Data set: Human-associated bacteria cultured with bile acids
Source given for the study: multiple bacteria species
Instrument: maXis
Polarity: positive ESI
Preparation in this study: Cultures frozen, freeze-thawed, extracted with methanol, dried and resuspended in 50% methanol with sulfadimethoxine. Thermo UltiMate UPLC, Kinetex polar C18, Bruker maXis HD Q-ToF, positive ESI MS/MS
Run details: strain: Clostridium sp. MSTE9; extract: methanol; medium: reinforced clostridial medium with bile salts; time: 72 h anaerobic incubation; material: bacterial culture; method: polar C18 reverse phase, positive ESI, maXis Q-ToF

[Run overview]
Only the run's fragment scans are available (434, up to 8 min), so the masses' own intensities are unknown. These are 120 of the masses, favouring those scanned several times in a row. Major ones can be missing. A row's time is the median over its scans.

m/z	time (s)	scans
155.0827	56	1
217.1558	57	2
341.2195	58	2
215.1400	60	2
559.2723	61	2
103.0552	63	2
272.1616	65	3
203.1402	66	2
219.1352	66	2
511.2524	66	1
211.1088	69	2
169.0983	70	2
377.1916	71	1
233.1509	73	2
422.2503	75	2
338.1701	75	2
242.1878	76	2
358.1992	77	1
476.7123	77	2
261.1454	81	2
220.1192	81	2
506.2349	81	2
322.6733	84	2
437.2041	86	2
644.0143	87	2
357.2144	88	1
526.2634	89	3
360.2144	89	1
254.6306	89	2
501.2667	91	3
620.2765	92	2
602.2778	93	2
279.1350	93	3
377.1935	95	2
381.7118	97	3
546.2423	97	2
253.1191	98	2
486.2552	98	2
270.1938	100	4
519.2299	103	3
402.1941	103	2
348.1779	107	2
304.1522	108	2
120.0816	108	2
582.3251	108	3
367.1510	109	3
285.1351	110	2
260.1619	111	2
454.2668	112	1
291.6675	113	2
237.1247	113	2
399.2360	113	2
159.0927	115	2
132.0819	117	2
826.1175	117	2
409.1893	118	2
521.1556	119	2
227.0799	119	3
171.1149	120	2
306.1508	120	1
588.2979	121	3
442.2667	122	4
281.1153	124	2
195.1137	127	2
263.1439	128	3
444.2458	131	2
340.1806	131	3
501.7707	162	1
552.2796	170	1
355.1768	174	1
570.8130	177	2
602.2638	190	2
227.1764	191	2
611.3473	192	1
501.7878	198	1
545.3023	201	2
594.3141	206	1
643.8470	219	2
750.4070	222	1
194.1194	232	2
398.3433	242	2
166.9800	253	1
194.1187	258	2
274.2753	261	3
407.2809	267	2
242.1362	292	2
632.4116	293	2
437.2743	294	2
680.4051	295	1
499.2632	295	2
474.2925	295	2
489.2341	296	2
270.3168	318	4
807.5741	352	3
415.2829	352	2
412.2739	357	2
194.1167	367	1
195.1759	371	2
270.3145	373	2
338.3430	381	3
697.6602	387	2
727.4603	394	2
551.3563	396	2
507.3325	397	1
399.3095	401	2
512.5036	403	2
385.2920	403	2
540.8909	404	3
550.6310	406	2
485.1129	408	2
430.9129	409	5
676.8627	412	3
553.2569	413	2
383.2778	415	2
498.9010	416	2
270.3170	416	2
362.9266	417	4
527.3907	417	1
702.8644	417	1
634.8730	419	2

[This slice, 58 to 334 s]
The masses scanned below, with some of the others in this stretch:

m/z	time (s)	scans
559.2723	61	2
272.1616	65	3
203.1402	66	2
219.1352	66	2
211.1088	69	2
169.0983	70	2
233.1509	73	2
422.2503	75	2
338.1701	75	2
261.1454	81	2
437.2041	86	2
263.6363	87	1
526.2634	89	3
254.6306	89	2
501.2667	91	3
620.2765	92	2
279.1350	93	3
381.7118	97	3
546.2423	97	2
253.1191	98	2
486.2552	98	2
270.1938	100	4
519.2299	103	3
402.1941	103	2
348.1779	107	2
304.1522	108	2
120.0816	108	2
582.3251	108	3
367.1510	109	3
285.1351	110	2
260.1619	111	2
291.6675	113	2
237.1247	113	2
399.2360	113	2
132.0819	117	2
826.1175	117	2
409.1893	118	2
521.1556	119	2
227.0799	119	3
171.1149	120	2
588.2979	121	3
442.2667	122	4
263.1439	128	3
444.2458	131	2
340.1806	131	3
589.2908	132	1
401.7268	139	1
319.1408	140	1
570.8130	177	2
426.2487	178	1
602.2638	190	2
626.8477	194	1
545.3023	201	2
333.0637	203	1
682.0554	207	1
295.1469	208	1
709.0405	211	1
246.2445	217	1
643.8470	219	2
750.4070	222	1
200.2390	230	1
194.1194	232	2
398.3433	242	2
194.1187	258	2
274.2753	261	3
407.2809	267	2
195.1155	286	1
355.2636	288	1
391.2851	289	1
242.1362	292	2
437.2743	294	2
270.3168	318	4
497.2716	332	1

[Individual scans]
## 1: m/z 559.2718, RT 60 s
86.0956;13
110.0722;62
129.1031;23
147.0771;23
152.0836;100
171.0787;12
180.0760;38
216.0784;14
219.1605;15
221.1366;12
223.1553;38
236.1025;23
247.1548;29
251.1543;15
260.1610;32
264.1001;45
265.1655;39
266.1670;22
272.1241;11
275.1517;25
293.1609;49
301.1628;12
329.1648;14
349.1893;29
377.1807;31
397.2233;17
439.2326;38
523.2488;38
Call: C23H39N6O10+; most likely C23H38N6O10 as [M+H]+. No structure assigned.
Assigned peaks:
- 86.0956 C5H12N+
- 129.1031 C6H13N2O+
- 147.0771 C5H11N2O3+
- 152.0836 C9H12O2+•
- 171.0787 C10H9N3+•
- 180.0760 C8H10N3O2+
- 216.0784 C13H12O3+•
- 219.1605 C12H19N4+
- 236.1025 C11H14N3O3+
- 251.1543 C17H19N2+
- 260.1610 C11H22N3O4+
- 266.1670 C19H22O+•
- 272.1241 C11H18N3O5+
- 329.1648 C10H25N4O8+
- 439.2326 C21H33N3O7+•
- 523.2488 C23H35N6O8+ (loss of 2 H2O)

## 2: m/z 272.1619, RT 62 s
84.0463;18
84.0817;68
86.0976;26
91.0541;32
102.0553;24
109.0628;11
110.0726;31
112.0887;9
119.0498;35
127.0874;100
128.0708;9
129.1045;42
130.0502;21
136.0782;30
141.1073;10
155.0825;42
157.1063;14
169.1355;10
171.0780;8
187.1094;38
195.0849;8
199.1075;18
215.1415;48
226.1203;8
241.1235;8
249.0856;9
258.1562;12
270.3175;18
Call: Composition C12H22N3O4+; not identified further.
Assigned peaks:
- 84.0817 C5H10N+ (loss of C7H12N2O4)
- 91.0541 C7H7+ (loss of C5H15N3O4)
- 102.0553 C4H8NO2+ (loss of C8H14N2O2)
- 109.0628 C5H7N3+•
- 119.0498 C8H7O+
- 127.0874 C6H11N2O+ (loss of C6H11NO3)
- 128.0708 C6H10NO2+ (loss of C6H12N2O2)
- 130.0502 C5H8NO3+ (loss of C7H14N2O)
- 187.1094 C11H13N3+•
- 199.1075 C9H15N2O3+ (loss of C3H7NO)
Possible structures for C12H21N3O4 [M+H]+ (probability):
- 22% Gly-Pro-Val, CC(C)C(NC(=O)C1CCCN1C(=O)CN)C(=O)O
- 78% none of these

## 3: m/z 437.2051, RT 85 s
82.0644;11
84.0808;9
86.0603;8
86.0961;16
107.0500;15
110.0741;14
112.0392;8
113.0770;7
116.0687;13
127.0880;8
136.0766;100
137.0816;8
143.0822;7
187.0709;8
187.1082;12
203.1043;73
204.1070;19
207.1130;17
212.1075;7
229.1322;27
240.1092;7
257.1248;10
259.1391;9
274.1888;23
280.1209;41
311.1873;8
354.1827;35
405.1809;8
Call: C20H29N4O7+; most likely C20H28N4O7 as [M+H]+. No structure assigned.
Assigned peaks:
- 82.0644 C5H8N+
- 84.0808 C5H10N+
- 86.0603 C4H8NO+
- 86.0961 C5H12N+
- 107.0500 C7H7O+
- 112.0392 C5H6NO2+
- 136.0766 C8H10NO+
- 143.0822 C6H11N2O2+
- 187.0709 C7H11N2O4+
- 187.1082 C8H15N2O3+
- 203.1043 C11H13N3O+•
- 207.1130 C11H15N2O2+
- 212.1075 C14H14NO+
- 229.1322 C14H17N2O+
- 240.1092 C8H18NO7+ (loss of C12H11N3)
- 257.1248 C10H17N4O4+ (loss of C10H12O3)
- 259.1391 C10H19N4O4+ (loss of C10H10O3)
- 280.1209 C17H16N2O2+•
- 311.1873 C18H23N4O+ (loss of C2H6O6)

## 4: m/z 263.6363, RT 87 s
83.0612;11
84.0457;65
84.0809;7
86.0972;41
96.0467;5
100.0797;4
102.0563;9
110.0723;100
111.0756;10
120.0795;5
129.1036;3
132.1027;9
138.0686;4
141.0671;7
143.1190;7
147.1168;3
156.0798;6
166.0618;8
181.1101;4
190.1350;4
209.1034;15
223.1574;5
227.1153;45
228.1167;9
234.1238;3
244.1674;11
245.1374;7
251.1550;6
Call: No formula scored well. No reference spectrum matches.

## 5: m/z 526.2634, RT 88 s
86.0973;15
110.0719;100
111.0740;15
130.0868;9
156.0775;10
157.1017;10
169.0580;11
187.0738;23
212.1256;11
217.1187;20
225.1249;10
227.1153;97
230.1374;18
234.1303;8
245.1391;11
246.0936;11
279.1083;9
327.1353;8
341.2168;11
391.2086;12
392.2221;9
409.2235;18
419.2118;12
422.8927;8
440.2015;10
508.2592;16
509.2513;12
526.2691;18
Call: C22H36N7O8+; most likely C22H35N7O8 as [M+H]+. No structure assigned. Likely class: Polypeptides.
Assigned peaks:
- 86.0973 C5H12N+
- 110.0719 C5H8N3+
- 130.0868 C6H12NO2+
- 156.0775 C6H10N3O2+
- 157.1017 C12H13+
- 212.1256 C7H14N7O+
- 409.2235 C21H27N7O2+•
Possible structures for C22H35N7O8 [M+H]+ (probability):
- 12% CC(C)CC(NC(=O)CNC(=O)C(N)CCC(=O)O)C(=O)NC(Cc1cnc[nH]1)C(=O)NC(C)C(=O)O
- 88% none of these

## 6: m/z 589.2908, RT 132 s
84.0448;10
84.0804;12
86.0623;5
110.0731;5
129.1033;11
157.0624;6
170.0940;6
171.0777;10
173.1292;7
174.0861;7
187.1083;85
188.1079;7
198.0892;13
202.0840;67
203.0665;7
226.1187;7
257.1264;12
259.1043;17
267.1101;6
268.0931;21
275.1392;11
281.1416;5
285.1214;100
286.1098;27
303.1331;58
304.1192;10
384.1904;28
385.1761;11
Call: By mass alone: 84.0804 C5H10N+, 84.0448 C4H6NO+. No formula scored well. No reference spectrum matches.

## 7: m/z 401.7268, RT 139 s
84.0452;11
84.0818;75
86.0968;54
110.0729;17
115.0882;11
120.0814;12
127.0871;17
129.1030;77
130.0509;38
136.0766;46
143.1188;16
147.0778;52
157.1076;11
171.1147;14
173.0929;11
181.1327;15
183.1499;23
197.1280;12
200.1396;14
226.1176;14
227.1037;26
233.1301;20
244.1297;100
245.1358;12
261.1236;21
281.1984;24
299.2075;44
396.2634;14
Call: By mass alone: 157.1076 C6H13N4O+, 143.1188 C7H15N2O+, 136.0766 C8H10NO+, 129.1030 C6H13N2O+, 127.0871 C6H11N2O+, 120.0814 C8H10N+, 86.0968 C5H12N+, 84.0452 C4H6NO+. No formula scored well. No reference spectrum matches.

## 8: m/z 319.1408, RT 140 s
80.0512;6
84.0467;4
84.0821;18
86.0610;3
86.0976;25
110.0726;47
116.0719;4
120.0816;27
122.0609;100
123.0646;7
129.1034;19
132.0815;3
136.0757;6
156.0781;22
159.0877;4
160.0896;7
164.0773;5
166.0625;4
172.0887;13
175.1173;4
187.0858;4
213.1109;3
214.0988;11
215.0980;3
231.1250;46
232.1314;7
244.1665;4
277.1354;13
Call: C15H19N4O4+; most likely C15H18N4O4 as [M+H]+. No structure assigned.
Assigned peaks:
- 120.0816 C8H10N+ (loss of C7H9N3O4)
- 122.0609 C7H8NO+ (loss of C8H11N3O3)
- 136.0757 C8H10NO+ (loss of C7H9N3O3)
- 172.0887 C12H12O+•
- 231.1250 C12H15N4O+ (loss of C3H4O3)

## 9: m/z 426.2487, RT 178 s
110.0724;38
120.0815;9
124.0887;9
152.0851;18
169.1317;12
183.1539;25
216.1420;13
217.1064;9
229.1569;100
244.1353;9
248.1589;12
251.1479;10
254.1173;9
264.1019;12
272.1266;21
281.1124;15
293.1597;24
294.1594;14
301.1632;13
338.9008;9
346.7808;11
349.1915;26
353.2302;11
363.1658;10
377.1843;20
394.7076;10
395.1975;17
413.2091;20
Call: Ion formula probably C22H36NO7+.

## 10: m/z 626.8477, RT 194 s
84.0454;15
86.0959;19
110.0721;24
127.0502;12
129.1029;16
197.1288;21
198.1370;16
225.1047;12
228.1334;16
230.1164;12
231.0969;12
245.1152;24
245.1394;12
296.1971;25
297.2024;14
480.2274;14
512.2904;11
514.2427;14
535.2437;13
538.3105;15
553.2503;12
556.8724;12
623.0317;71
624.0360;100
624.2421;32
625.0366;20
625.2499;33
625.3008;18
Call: By mass alone: 129.1029 C6H13N2O+, 127.0502 C5H7N2O2+, 86.0959 C5H12N+. No formula scored well. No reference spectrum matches.

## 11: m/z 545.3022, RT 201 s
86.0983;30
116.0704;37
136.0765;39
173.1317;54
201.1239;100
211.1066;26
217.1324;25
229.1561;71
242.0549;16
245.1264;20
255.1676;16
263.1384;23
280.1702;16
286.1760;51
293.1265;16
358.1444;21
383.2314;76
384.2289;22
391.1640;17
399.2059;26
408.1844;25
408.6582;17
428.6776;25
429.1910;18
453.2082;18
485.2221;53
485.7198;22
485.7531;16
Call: By mass alone: 173.1317 C13H17+, 136.0765 C8H10NO+, 116.0704 C5H10NO2+. No formula scored well. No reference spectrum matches.

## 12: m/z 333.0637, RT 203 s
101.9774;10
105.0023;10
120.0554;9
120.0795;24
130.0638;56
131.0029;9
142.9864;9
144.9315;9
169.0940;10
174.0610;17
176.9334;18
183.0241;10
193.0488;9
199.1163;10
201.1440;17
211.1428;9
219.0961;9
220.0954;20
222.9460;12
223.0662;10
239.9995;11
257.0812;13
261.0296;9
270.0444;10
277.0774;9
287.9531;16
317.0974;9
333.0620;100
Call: Composition C12H14N4NaO4S+; not identified further. This ion alone may not settle the call.

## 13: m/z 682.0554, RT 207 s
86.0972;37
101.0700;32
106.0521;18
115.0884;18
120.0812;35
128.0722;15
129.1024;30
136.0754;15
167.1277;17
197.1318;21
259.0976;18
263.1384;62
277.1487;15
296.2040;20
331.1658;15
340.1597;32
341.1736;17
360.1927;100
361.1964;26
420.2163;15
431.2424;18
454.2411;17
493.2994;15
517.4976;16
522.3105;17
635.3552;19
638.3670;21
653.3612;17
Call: By mass alone: 129.1024 C6H13N2O+, 120.0812 C8H10N+, 101.0700 C4H9N2O+, 86.0972 C5H12N+. No formula scored well. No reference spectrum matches.

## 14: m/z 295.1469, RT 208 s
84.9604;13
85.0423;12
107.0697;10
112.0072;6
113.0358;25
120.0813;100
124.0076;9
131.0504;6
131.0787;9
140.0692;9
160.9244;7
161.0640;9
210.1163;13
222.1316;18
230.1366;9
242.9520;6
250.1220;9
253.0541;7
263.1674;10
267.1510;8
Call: By mass alone: 120.0813 C8H10N+, 107.0697 C4H11O3+. No formula scored well. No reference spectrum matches.

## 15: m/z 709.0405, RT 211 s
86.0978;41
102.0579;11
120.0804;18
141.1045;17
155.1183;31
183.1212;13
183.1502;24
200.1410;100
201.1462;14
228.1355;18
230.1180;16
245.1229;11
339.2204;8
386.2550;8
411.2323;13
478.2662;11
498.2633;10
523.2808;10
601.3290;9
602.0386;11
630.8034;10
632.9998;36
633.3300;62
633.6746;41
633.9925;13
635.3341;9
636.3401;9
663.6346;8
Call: By mass alone: 155.1183 C8H15N2O+, 120.0804 C8H10N+. No formula scored well. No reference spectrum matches.

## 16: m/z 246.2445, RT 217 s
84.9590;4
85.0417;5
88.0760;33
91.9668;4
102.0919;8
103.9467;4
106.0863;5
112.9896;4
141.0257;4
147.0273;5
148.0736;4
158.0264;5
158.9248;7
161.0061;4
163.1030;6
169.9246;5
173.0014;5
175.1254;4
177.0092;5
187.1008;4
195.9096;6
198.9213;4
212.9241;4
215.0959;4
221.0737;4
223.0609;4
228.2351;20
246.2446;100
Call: By mass alone: 106.0863 C4H12NO2+, 102.0919 C5H12NO+, 88.0760 C4H10NO+. No formula scored well. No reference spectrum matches.

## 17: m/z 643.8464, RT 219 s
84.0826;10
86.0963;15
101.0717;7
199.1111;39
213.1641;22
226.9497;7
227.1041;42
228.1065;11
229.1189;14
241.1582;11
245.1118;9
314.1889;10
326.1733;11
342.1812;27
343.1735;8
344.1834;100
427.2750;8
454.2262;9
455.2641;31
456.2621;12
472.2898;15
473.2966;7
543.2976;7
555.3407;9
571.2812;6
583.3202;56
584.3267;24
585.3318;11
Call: By mass alone: 101.0717 C4H9N2O+, 86.0963 C5H12N+. No formula scored well. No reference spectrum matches.

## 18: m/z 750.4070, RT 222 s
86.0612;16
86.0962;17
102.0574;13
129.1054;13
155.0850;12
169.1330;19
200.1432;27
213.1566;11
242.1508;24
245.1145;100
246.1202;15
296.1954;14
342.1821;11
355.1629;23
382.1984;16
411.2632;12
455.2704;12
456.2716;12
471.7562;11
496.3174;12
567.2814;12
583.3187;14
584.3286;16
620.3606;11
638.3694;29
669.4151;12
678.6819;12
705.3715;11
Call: By mass alone: 155.0850 C12H11+, 86.0962 C5H12N+. No formula scored well. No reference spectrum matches.

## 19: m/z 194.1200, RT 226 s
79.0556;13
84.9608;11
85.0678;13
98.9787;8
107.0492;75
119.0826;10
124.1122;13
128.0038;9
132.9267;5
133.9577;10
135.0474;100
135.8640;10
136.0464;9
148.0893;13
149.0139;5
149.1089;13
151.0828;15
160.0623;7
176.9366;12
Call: Neutral losses: C3H9N to 135.0474. No formula scored well. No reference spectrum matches.

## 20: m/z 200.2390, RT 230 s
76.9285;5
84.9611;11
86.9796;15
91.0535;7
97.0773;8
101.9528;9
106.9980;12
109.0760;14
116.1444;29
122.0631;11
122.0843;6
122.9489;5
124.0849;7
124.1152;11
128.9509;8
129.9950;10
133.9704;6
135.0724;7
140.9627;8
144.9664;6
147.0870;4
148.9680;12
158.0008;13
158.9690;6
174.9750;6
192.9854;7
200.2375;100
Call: No formula scored well. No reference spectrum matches.

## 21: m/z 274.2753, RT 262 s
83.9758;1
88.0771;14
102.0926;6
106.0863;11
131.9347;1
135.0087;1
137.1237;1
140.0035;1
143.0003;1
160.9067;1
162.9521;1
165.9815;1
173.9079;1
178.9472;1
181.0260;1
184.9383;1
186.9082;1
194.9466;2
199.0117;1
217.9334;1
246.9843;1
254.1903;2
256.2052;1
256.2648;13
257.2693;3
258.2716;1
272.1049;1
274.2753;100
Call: Composition C16H36NO2+; not identified further.

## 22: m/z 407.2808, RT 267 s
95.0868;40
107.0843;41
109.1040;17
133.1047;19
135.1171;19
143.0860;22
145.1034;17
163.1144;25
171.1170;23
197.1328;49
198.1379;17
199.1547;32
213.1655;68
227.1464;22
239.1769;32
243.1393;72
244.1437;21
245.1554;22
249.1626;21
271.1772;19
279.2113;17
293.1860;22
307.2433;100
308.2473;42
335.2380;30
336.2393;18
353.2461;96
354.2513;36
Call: Tentatively 3-alpha-7-beta-12-keto, CC(CCC(=O)O)C1CCC2C3C(O)CC4CC(O)CCC4(C)C3CC(=O)C12C or a related isomer (C24H38O5, [M+H]+).

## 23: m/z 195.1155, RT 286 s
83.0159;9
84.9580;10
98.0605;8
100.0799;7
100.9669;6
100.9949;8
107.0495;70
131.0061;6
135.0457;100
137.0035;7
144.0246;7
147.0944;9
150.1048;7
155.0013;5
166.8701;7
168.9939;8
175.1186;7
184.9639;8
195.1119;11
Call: No formula scored well. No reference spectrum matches.

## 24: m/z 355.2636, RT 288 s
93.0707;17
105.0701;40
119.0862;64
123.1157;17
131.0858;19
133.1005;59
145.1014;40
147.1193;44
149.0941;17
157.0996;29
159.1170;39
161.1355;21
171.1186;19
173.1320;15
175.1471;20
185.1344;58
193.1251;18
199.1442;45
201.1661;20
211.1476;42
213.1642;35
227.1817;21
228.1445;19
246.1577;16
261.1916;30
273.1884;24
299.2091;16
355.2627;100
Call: Composition C24H35O2+; not identified further.

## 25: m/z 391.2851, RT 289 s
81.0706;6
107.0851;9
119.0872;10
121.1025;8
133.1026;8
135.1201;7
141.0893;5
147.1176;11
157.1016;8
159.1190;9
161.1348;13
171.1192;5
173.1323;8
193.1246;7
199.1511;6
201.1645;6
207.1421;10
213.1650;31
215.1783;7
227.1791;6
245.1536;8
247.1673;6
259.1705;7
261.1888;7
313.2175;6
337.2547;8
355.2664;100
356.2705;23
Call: Composition C24H39O4+; not identified further. A better scan would help confirm this.

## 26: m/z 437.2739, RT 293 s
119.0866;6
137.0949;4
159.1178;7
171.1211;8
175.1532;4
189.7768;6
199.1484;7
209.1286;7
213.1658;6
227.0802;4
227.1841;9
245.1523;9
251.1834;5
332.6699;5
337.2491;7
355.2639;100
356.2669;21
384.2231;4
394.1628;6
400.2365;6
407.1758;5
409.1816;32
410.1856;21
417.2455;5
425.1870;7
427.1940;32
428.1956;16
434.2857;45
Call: Ion formula probably C25H41O4S+. A better scan would help confirm this. Some main peaks are unassigned, so the spectrum may be mixed.

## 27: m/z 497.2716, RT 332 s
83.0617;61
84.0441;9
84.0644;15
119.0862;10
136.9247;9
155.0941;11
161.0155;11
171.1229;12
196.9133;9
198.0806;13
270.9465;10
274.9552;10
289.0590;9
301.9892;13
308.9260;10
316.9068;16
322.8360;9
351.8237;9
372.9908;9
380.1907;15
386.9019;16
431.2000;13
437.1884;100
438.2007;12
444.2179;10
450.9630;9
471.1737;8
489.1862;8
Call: By mass alone: 119.0862 C9H11+, 84.0441 C4H6NO+. No formula scored well. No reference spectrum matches.

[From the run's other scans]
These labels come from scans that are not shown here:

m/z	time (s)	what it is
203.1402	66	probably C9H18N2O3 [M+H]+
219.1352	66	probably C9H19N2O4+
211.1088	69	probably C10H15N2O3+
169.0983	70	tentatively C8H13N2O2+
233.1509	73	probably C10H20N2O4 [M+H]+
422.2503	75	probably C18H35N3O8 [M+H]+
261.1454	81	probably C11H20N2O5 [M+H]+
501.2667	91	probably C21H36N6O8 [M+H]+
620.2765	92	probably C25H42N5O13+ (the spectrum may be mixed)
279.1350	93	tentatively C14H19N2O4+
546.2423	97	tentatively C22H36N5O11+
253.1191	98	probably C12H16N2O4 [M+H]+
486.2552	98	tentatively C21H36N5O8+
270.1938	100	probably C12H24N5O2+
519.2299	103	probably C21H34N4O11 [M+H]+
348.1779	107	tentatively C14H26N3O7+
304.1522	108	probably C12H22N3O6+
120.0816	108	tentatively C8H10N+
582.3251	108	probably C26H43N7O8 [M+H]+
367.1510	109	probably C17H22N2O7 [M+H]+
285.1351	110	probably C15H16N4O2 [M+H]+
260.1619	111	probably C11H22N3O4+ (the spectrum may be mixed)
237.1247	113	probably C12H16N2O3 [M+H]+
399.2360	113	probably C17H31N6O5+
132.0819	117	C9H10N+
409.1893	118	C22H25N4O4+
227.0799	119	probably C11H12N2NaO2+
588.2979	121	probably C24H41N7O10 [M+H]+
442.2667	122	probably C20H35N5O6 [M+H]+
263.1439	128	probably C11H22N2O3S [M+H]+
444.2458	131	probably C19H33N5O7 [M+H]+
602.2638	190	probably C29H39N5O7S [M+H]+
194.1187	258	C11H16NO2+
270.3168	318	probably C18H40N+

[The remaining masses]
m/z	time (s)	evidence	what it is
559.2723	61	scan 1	probably C23H38N6O10 [M+H]+
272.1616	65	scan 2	C12H22N3O4+
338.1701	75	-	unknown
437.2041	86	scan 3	probably C20H28N4O7 [M+H]+
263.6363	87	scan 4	unknown
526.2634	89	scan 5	probably C22H35N7O8 [M+H]+
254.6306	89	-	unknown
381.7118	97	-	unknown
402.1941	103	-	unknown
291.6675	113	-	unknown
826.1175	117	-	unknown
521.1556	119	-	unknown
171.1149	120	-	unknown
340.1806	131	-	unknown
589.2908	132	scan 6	unknown
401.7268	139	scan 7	unknown
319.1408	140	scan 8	probably C15H18N4O4 [M+H]+
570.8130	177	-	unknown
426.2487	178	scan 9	tentatively C22H36NO7+
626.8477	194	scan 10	unknown
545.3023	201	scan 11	unknown
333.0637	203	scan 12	probably C12H14N4NaO4S+
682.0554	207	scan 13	unknown
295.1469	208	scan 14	unknown
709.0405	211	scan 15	unknown
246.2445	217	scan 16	unknown
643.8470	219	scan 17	unknown
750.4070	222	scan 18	unknown
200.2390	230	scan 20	unknown
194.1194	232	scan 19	unknown
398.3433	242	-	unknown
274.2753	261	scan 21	probably C16H36NO2+
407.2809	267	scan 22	tentatively 3-alpha-7-beta-12-keto or an isomer, C24H38O5 [M+H]+
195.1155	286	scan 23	unknown
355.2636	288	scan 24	probably C24H35O2+
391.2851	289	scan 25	probably C24H39O4+
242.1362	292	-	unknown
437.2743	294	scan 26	tentatively C25H41O4S+ (the spectrum may be mixed)
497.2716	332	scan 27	unknown